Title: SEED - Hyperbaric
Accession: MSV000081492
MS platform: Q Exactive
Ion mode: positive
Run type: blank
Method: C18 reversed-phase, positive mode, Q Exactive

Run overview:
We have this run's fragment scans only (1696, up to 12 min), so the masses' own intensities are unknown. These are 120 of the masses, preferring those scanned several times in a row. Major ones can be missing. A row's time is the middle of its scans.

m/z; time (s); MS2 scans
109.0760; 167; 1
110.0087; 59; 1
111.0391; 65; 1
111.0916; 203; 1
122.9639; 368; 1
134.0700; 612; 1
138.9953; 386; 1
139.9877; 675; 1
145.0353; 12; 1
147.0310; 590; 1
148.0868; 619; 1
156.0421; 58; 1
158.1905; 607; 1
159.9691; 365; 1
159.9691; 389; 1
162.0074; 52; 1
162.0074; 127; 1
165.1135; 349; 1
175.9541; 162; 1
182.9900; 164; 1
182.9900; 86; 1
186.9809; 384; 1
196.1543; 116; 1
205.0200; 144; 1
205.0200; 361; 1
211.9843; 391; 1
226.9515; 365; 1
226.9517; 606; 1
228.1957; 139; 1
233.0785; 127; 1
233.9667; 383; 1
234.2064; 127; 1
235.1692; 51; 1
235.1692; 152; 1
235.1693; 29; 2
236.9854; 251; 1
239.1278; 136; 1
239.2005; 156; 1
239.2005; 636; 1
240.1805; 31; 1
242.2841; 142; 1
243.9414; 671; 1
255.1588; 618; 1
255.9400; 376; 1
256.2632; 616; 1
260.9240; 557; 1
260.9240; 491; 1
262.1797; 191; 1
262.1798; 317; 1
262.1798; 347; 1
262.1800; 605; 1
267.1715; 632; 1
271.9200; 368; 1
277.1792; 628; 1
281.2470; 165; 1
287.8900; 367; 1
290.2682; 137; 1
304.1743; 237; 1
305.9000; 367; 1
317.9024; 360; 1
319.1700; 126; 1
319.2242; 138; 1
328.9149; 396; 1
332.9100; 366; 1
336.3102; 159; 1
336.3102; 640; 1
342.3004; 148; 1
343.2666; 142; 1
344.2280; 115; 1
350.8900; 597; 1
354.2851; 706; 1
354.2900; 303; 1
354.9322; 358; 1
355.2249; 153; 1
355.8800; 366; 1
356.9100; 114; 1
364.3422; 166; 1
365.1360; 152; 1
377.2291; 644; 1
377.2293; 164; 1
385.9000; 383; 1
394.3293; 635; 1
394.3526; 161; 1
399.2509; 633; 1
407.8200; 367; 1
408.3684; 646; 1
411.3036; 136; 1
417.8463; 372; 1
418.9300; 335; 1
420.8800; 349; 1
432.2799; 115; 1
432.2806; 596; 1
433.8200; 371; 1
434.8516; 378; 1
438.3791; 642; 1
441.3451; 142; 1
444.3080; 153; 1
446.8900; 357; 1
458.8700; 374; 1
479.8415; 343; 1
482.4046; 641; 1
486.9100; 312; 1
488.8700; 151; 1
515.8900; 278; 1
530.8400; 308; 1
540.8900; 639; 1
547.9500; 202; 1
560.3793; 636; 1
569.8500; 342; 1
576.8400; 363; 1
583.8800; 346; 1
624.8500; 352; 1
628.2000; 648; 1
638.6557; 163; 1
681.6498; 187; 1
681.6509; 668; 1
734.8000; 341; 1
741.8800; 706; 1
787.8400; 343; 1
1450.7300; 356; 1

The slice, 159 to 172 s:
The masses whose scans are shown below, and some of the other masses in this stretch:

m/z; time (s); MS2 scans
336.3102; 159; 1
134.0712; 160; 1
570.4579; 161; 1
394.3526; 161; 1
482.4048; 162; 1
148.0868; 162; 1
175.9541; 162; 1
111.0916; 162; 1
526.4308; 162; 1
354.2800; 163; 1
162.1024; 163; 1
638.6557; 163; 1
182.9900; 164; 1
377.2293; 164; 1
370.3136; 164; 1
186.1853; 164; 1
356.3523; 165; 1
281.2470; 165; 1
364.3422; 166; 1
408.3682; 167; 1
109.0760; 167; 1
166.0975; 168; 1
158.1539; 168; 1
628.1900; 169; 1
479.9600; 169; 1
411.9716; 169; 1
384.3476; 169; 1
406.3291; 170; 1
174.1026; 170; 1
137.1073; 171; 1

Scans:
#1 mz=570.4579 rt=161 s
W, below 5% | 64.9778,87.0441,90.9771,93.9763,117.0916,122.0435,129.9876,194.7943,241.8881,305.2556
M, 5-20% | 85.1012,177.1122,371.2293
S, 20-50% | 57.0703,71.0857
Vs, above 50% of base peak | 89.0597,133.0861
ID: Tentatively CCCCCCCCCCCCCOCCOCCOCCOCCOCCOCCOCCOCCO or a related isomer (C29H60O9, [M+NH4]+). (p = 0.53). Likely class: Organooxygen compounds.
Fragment ions: m/z 57.0703 C4H9+; m/z 71.0857 C5H11+; m/z 85.1012 C6H13+; m/z 87.0441 C4H7O2+; m/z 89.0597 C4H9O2+; m/z 133.0861 C6H13O3+; m/z 177.1122 C8H17O4+
Possible structures for C29H60O9 [M+NH4]+ (probability): CCCCCCCCCCCCCOCCOCCOCCOCCOCCOCCOCCOCCO, p=0.44; CC(C)CCCCCCCCCCOCCOCCOCCOCCOCCOCCOCCOCCO, p=0.05; CCCCCCCCCCCC(C)OCCOCCOCCOCCOCCOCCOCCOCCO, p=0.04; other, p=0.47

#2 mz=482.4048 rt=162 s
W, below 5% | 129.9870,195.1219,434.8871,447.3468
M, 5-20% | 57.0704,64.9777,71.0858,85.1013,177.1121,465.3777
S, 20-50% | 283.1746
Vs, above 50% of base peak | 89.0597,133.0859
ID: Ion C25H56NO7+, likely [M+NH4]+ of C25H52O7; structure open. (p = 0.98). Likely class: Organooxygen compounds.
Fragment ions: m/z 57.0704 C4H9+; m/z 71.0858 C5H11+; m/z 85.1013 C6H13+; m/z 283.1746 C12H27O7+ loss of C13H29N; m/z 465.3777 C25H53O7+ loss of NH3

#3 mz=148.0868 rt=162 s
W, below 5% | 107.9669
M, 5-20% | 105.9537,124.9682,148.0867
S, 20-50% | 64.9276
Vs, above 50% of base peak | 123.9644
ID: Ion formula probably C8H10N3+. The call may need more than this one scan. Some main peaks are unassigned, so the spectrum may be mixed.

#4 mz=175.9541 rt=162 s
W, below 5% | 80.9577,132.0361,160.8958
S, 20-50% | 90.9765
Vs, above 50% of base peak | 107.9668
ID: Reads as inorganic or metal-containing ion. (p = 0.65)

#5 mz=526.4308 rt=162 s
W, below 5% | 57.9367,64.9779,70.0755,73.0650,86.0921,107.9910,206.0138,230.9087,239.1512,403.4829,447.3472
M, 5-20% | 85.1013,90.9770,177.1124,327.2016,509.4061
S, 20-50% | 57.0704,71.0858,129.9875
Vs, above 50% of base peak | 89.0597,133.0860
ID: Tentatively CCCCCCCCCCCCCOCCOCCOCCOCCOCCOCCOCCO or a related isomer (C27H56O8, [M+NH4]+). (p = 0.69). Likely class: Organooxygen compounds.
Fragment ions: m/z 57.0704 C4H9+; m/z 71.0858 C5H11+; m/z 73.0650 C4H9O+; m/z 85.1013 C6H13+; m/z 327.2016 C14H31O8+ loss of C13H29N; m/z 509.4061 C27H57O8+ loss of NH3

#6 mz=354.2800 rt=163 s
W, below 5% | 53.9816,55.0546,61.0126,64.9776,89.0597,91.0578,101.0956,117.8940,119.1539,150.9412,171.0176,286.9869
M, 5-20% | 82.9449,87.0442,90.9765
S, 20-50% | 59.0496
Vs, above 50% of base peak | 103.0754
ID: Unknown.

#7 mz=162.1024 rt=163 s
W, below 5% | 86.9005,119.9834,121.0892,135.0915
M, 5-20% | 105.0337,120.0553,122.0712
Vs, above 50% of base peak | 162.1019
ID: Ion C9H12N3+, likely [M+H]+ of C9H11N3; structure open. (p = 0.71).
Fragment ions: m/z 120.0553 C6H6N3+ loss of C3H6; m/z 121.0892 C8H11N+•; m/z 122.0712 C6H8N3+ loss of C3H4; m/z 135.0915 C8H11N2+ loss of HCN; m/z 162.1019 C9H12N3+ (precursor)

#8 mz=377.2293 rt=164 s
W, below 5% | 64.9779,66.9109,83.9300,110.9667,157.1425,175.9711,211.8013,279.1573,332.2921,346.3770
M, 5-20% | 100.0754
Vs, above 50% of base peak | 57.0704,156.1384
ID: Unassigned.

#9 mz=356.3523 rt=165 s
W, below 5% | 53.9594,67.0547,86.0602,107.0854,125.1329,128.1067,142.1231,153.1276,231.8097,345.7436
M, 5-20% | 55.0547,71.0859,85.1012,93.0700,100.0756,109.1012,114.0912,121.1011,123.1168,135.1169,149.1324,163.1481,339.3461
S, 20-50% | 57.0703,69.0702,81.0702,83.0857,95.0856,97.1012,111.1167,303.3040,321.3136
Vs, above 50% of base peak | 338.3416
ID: Ion formula C22H46NO2+; adduct and structure open. (p = 0.99).
Fragment ions: m/z 55.0547 C4H7+; m/z 57.0703 C4H9+; m/z 69.0702 C5H9+; m/z 71.0859 C5H11+; m/z 81.0702 C6H9+; m/z 83.0857 C6H11+; m/z 85.1012 C6H13+; m/z 93.0700 C7H9+; m/z 95.0856 C7H11+; m/z 97.1012 C7H13+; m/z 100.0756 C5H10NO+; m/z 107.0854 C8H11+; m/z 109.1012 C8H13+; m/z 111.1167 C8H15+; m/z 114.0912 C6H12NO+; m/z 121.1011 C9H13+; m/z 123.1168 C9H15+; m/z 135.1169 C10H15+; m/z 142.1231 C8H16NO+; m/z 149.1324 C11H17+; m/z 153.1276 C10H17O+; m/z 163.1481 C12H19+; m/z 303.3040 C22H39+ loss of 2 H2O + NH3; m/z 338.3416 C22H44NO+ loss of H2O

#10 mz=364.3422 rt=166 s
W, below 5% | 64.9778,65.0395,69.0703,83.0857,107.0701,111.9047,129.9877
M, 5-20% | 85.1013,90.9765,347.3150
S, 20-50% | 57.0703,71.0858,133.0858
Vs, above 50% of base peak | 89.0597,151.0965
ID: [M+NH4]+ of C20H42O4; probably 2-[2-(2-tetradecoxyethoxy)ethoxy]ethanol, CCCCCCCCCCCCCCOCCOCCOCCO or a near isomer. (p = 0.70). Likely class: Organooxygen compounds.
Fragment ions: m/z 57.0703 C4H9+; m/z 71.0858 C5H11+; m/z 85.1013 C6H13+; m/z 107.0701 C4H11O3+; m/z 151.0965 C6H15O4+; m/z 347.3150 C20H43O4+ loss of NH3

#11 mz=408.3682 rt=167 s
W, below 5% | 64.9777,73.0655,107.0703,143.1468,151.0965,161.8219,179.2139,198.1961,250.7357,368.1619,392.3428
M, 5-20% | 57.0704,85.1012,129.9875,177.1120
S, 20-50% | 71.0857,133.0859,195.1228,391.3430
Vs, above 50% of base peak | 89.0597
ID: Tentatively 2-[2-[2-(2-tetradecoxyethoxy)ethoxy]ethoxy]ethanol, CCCCCCCCCCCCCCOCCOCCOCCOCCO or a related isomer (C22H46O5, [M+NH4]+). (p = 0.52). Likely class: Organooxygen compounds.
Fragment ions: m/z 57.0704 C4H9+; m/z 71.0857 C5H11+; m/z 85.1012 C6H13+; m/z 107.0703 C4H11O3+; m/z 195.1228 C8H19O5+; m/z 391.3430 C22H47O5+ loss of NH3
Possible structures for C22H46O5 [M+NH4]+ (probability): 2-[2-[2-(2-tetradecoxyethoxy)ethoxy]ethoxy]ethanol, CCCCCCCCCCCCCCOCCOCCOCCOCCO, p=0.40; other, p=0.60

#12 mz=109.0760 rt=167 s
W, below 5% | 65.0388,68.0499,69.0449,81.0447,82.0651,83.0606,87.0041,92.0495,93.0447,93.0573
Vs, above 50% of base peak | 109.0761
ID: Ion formula C6H9N2+; adduct and structure open. (p = 1.00).
Fragment ions: m/z 65.0388 C5H5+ loss of CH4N2; m/z 68.0499 C4H6N+ loss of C2H3N; m/z 69.0449 C3H5N2+ loss of C3H4; m/z 81.0447 C4H5N2+ loss of C2H4; m/z 82.0651 C5H8N+ loss of HCN; m/z 83.0606 C4H7N2+ loss of C2H2; m/z 92.0495 C6H6N+ loss of NH3; m/z 93.0447 C5H5N2+ loss of CH4; m/z 93.0573 C6H7N+•; m/z 109.0761 C6H9N2+ (precursor)

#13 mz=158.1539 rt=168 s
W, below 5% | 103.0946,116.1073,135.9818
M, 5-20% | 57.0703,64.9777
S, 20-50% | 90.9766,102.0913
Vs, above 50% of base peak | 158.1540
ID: Ion C9H20NO+, likely [M+H]+ of C9H19NO; structure open.

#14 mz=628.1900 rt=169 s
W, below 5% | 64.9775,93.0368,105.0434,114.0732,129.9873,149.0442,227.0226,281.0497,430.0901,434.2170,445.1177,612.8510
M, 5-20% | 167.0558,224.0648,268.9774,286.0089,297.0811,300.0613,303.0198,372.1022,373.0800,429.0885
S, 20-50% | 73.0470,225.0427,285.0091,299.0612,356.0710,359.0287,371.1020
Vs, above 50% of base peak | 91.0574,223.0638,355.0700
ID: Reads as siloxane background ion. (p = 0.95)

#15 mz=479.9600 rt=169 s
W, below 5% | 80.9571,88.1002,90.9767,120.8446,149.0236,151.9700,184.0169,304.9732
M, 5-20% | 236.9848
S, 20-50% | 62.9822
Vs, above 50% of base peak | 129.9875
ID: Reads as inorganic or metal-containing ion. (p = 0.80)

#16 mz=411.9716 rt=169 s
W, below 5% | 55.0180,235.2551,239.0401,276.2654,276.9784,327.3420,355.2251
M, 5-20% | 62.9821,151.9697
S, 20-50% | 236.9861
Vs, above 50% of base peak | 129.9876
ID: Reads as inorganic or metal-containing ion. (p = 0.80)

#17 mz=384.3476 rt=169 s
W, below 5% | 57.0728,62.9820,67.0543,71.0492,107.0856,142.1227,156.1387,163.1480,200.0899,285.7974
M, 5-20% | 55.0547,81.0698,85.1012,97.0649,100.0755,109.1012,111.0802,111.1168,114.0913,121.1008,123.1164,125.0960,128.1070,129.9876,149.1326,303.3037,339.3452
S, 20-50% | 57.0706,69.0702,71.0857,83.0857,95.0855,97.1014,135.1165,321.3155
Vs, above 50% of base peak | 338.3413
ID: Ion C23H46NO3+, likely [M+H]+ of C23H45NO3; structure open. (p = 0.97).
Fragment ions: m/z 55.0547 C4H7+; m/z 57.0706 C4H9+; m/z 69.0702 C5H9+; m/z 71.0857 C5H11+; m/z 81.0698 C6H9+; m/z 83.0857 C6H11+; m/z 85.1012 C6H13+; m/z 95.0855 C7H11+; m/z 97.0649 C6H9O+; m/z 97.1014 C7H13+; m/z 100.0755 C5H10NO+; m/z 107.0856 C8H11+; m/z 109.1012 C8H13+; m/z 111.0802 C7H11O+; m/z 111.1168 C8H15+; m/z 114.0913 C6H12NO+; m/z 121.1008 C9H13+; m/z 123.1164 C9H15+; m/z 125.0960 C8H13O+; m/z 128.1070 C7H14NO+; m/z 135.1165 C10H15+; m/z 149.1326 C11H17+; m/z 156.1387 C9H18NO+; m/z 163.1480 C12H19+; m/z 303.3037 C22H39+; m/z 321.3155 C22H41O+ loss of CH5NO2; m/z 338.3413 C22H44NO+ loss of CH2O2

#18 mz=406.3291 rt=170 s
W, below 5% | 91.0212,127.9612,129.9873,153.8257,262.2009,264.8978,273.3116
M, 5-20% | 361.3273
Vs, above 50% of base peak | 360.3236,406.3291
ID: Elutes with scan 17, and the two masses fit one molecule, C23H45NO3, as [M+H]+ there and [M+Na]+ here. The ion is then C23H45NNaO3+.
Fragment ions: m/z 360.3236 C22H43NNaO+ loss of CH2O2; m/z 406.3291 C23H45NNaO3+ (precursor)
Possible structures for C23H45NO3 [M+Na]+ (probability): Serinolamide A, CCCCCCCCCCCCCC=CCCC(=O)N(C)C(CO)COC, p=0.21; 11-(dodecanoylamino)undecanoic acid, CCCCCCCCCCCC(=O)NCCCCCCCCCCC(=O)O, p=0.05; other, p=0.74

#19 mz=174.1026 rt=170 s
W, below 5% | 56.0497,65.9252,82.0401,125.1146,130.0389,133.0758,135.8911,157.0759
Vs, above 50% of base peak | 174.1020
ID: Ion formula probably C10H12N3+.

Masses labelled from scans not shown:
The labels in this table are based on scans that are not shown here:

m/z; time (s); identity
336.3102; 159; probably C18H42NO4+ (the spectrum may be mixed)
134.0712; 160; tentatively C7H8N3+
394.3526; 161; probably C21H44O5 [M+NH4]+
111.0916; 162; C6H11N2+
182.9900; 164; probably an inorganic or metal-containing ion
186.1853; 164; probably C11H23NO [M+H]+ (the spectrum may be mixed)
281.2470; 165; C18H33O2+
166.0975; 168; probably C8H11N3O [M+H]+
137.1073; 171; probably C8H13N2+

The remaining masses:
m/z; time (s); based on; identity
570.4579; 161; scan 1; tentatively CCCCCCCCCCCCCOCCOCCOCCOCCOCCOCCOCCOCCO or an isomer, C29H60O9 [M+NH4]+, usually a lab contaminant
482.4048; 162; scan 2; probably C25H52O7 [M+NH4]+
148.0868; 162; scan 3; tentatively C8H10N3+ (the spectrum may be mixed)
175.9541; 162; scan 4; probably an inorganic or metal-containing ion
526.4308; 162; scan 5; tentatively CCCCCCCCCCCCCOCCOCCOCCOCCOCCOCCOCCO or an isomer, C27H56O8 [M+NH4]+, usually a lab contaminant
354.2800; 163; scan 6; unlabelled
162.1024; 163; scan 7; probably C9H11N3 [M+H]+
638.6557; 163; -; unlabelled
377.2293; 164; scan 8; unlabelled
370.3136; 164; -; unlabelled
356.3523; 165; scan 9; C22H46NO2+
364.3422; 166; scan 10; likely 2-[2-(2-tetradecoxyethoxy)ethoxy]ethanol or an isomer, C20H42O4 [M+NH4]+, usually a lab contaminant
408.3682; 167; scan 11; tentatively 2-[2-[2-(2-tetradecoxyethoxy)ethoxy]ethoxy]ethanol or an isomer, C22H46O5 [M+NH4]+, usually a lab contaminant
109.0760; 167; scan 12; C6H9N2+
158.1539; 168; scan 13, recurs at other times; probably C9H19NO [M+H]+ (perhaps background, or a peak's tail)
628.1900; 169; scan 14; probably a siloxane background ion
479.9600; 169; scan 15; probably an inorganic or metal-containing ion
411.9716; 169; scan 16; probably an inorganic or metal-containing ion
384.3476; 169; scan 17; probably C23H45NO3 [M+H]+
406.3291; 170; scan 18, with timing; probably [M+Na]+ of the molecule that gives 384.3476 (C23H45NO3)
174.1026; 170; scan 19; tentatively C10H12N3+

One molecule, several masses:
- At 169 s, 2 masses probably come from one molecule, C23H45NO3: 384.3476 [M+H]+ and 406.3291 [M+Na]+.